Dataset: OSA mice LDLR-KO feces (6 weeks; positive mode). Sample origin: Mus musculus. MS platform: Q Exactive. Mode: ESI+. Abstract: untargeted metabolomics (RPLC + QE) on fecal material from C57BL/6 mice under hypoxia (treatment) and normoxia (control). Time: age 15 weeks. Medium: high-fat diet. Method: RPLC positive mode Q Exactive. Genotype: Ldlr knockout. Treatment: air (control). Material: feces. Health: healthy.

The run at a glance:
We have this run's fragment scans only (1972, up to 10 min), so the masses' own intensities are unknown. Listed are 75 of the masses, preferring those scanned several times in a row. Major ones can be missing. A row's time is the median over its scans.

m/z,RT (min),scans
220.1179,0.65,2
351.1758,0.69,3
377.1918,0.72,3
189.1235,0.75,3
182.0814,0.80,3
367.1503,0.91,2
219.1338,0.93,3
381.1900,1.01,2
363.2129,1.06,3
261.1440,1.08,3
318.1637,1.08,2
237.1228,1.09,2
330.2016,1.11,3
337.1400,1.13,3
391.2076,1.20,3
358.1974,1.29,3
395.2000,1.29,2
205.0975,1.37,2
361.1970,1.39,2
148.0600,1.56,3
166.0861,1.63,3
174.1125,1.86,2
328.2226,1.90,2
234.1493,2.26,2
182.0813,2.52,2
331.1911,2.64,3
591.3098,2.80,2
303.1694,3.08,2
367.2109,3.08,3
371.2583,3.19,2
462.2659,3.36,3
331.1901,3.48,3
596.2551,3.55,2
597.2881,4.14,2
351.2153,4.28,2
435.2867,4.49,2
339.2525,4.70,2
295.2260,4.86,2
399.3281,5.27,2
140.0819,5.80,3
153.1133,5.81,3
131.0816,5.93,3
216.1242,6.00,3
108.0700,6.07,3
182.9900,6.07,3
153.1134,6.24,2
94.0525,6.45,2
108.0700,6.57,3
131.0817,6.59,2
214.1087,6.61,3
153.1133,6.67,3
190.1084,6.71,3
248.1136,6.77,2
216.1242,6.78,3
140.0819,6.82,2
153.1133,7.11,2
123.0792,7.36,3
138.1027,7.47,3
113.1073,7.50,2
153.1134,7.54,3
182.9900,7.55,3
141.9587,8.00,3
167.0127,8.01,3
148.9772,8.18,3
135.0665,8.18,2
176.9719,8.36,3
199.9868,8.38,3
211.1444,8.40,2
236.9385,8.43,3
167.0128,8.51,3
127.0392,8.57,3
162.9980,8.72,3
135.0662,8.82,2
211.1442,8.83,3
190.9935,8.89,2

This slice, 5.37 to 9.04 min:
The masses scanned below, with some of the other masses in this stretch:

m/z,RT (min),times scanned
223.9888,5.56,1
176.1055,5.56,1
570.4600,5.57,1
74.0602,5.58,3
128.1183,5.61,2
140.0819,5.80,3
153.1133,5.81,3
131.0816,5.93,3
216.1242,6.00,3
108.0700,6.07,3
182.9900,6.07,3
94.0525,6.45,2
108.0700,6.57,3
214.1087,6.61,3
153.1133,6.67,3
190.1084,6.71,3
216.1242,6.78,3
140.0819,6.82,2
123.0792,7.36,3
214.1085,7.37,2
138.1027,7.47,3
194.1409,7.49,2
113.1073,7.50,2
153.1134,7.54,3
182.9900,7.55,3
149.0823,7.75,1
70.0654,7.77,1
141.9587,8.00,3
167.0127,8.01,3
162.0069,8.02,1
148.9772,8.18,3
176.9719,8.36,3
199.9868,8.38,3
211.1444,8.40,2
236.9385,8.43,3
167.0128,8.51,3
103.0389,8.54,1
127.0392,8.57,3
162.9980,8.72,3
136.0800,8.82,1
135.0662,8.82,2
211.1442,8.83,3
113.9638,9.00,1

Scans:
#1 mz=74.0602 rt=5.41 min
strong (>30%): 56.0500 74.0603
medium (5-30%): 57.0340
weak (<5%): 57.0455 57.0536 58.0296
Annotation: Ion C3H8NO+, likely [M+H]+ of C3H7NO; structure open.
Assigned peaks: 74.0603 C3H8NO+ (precursor); 58.0296 C2H4NO+; 57.0340 C3H5O+; 56.0500 C3H6N+
Ranked candidates for C3H7NO [M+H]+: Aminoacetone, CC(=O)CN, p=0.42; Acetone oxime, CC(C)=NO, p=0.06; N-Methylacetamide, CNC(C)=O, p=0.03; 3-Aminopropanal, NCCC=O, p=0.03; not listed, p=0.46

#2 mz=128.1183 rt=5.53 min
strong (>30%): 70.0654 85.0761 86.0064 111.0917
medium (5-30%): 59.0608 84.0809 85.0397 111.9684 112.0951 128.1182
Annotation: Ion C6H14N3+, likely [M+H]+ of C6H13N3; structure open.
Assigned peaks: 128.1182 C6H14N3+ (precursor); 111.0917 C6H11N2+; 85.0761 C4H9N2+; 84.0809 C5H10N+; 70.0654 C4H8N+; 59.0608 C2H7N2+

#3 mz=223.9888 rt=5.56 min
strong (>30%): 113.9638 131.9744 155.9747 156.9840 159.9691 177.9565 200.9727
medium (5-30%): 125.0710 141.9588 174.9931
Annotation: Likely inorganic or metal-containing ion.

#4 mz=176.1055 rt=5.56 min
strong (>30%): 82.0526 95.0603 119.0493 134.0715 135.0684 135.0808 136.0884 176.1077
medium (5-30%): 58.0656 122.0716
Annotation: Small ions: 58.0656 C3H8N+.

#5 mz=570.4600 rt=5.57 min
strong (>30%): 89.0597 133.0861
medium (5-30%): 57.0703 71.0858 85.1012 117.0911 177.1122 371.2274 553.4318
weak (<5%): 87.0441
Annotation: [M+NH4]+ of C29H60O9; a weak lead is CCCCCCCCCCCCCOCCOCCOCCOCCOCCOCCOCCOCCO or something close to it. Class: Organooxygen compounds.
Assigned peaks: 553.4318 C29H61O9+; 371.2274 C16H35O9+; 177.1122 C8H17O4+; 133.0861 C6H13O3+; 117.0911 C6H13O2+; 89.0597 C4H9O2+; 87.0441 C4H7O2+; 85.1012 C6H13+; 71.0858 C5H11+; 57.0703 C4H9+
Ranked candidates for C29H60O9 [M+NH4]+: CCCCCCCCCCCCCOCCOCCOCCOCCOCCOCCOCCOCCO, p=0.41; CC(C)CCCCCCCCCCOCCOCCOCCOCCOCCOCCOCCOCCO, p=0.10; not listed, p=0.49

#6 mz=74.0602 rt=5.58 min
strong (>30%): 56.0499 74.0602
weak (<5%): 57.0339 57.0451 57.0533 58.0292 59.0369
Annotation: Ion C3H8NO+, likely [M+H]+ of C3H7NO; structure open.
Assigned peaks: 74.0602 C3H8NO+ (precursor); 58.0292 C2H4NO+; 57.0339 C3H5O+; 56.0499 C3H6N+
Ranked candidates for C3H7NO [M+H]+: Aminoacetone, CC(=O)CN, p=0.42; Acetone oxime, CC(C)=NO, p=0.06; N-Methylacetamide, CNC(C)=O, p=0.03; 3-Aminopropanal, NCCC=O, p=0.03; not listed, p=0.46

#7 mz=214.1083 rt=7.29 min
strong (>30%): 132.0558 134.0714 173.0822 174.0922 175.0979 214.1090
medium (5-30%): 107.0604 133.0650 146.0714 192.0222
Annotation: The ion is C11H12N5+.
Assigned peaks: 214.1090 C11H12N5+ (precursor); 173.0822 C9H9N4+; 146.0714 C8H8N3+; 134.0714 C7H8N3+; 132.0558 C7H6N3+; 107.0604 C6H7N2+

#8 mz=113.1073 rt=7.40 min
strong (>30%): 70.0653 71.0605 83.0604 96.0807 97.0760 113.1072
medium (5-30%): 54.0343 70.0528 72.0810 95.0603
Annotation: Ion C6H13N2+, likely [M+H]+ of C6H12N2; structure open.
Assigned peaks: 113.1072 C6H13N2+ (precursor); 97.0760 C5H9N2+; 96.0807 C6H10N+; 83.0604 C4H7N2+; 72.0810 C4H10N+; 71.0605 C3H7N2+; 70.0653 C4H8N+; 54.0343 C3H4N+

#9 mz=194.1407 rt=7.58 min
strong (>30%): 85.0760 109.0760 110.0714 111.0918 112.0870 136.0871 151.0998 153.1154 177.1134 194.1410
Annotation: The ion is C9H16N5+.
Assigned peaks: 194.1410 C9H16N5+ (precursor); 136.0871 C7H10N3+; 112.0870 C5H10N3+; 111.0918 C6H11N2+; 110.0714 C5H8N3+; 109.0760 C6H9N2+; 85.0760 C4H9N2+

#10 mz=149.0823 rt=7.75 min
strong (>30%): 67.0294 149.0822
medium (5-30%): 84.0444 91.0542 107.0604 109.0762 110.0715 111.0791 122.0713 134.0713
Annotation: The ion is C7H9N4+.
Assigned peaks: 149.0822 C7H9N4+ (precursor); 122.0713 C6H8N3+; 110.0715 C5H8N3+; 109.0762 C6H9N2+; 107.0604 C6H7N2+; 67.0294 C3H3N2+

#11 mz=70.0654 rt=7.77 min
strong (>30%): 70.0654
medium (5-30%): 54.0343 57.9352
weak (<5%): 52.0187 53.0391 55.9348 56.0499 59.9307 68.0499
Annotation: Ion C4H8N+, likely [M+H]+ of C4H7N; structure open.
Assigned peaks: 70.0654 C4H8N+ (precursor); 56.0499 C3H6N+; 54.0343 C3H4N+; 53.0391 C4H5+
Ranked candidates for C4H7N [M+H]+: Butyronitrile, CCCC#N, p=0.13; Isobutyronitrile, CC(C)C#N, p=0.06; Pyrroline, C1=CNCC1, p=0.05; not listed, p=0.76

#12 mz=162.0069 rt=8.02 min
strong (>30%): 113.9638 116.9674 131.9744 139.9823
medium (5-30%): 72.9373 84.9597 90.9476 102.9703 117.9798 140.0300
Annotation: Likely inorganic or metal-containing ion.

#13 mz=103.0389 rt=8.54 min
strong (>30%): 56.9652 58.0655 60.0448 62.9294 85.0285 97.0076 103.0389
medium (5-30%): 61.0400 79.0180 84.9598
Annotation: Ion C4H7O3+, likely [M+H]+ of C4H6O3; structure open. Much of the strong signal is not assigned to this ion.

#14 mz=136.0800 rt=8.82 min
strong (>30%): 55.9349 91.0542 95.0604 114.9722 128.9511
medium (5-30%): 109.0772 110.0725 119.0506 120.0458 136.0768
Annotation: Unknown.

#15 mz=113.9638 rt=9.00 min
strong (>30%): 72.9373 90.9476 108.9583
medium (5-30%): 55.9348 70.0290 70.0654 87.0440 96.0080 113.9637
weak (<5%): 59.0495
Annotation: Probably not a sample metabolite as such: iron adduct ion, FeC2H4NO+.

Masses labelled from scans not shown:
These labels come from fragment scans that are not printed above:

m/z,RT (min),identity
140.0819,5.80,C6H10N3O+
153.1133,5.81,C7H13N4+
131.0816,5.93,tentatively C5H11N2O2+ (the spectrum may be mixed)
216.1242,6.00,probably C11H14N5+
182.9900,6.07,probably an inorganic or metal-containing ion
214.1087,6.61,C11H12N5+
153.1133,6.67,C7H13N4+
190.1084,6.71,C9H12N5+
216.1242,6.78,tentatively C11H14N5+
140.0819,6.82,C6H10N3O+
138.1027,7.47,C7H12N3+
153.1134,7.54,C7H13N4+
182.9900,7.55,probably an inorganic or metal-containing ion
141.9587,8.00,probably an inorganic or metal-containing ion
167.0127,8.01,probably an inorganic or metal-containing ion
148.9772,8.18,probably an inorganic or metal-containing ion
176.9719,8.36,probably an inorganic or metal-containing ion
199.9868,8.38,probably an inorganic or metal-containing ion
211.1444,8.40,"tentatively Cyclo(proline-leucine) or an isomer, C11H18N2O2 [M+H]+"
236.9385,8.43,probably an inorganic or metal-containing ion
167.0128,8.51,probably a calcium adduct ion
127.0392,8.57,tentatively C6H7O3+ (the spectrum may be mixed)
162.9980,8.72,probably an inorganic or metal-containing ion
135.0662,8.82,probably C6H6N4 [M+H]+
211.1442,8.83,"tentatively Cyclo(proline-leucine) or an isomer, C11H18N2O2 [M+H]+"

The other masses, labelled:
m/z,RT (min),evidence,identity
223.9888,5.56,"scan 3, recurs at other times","probably an inorganic or metal-containing ion (perhaps background, or a peak's tail)"
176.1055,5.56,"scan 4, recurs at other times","unknown (perhaps background, or a peak's tail)"
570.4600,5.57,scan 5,"tentatively CCCCCCCCCCCCCOCCOCCOCCOCCOCCOCCOCCOCCO or an isomer, C29H60O9 [M+NH4]+, usually a lab contaminant"
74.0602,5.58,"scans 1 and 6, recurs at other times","probably C3H7NO [M+H]+ (perhaps background, or a peak's tail)"
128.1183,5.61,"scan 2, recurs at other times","probably C6H13N3 [M+H]+ (perhaps background, or a peak's tail)"
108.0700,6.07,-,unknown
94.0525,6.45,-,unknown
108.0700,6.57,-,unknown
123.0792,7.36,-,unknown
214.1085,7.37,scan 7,C11H12N5+
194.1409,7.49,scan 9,C9H16N5+
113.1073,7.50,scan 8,probably C6H12N2 [M+H]+
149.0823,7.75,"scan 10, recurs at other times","C7H9N4+ (perhaps background, or a peak's tail)"
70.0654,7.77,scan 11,probably C4H7N [M+H]+
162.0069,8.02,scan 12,probably an inorganic or metal-containing ion
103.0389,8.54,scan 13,probably C4H6O3 [M+H]+ (the spectrum may be mixed)
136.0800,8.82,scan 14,unknown
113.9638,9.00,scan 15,probably an iron adduct ion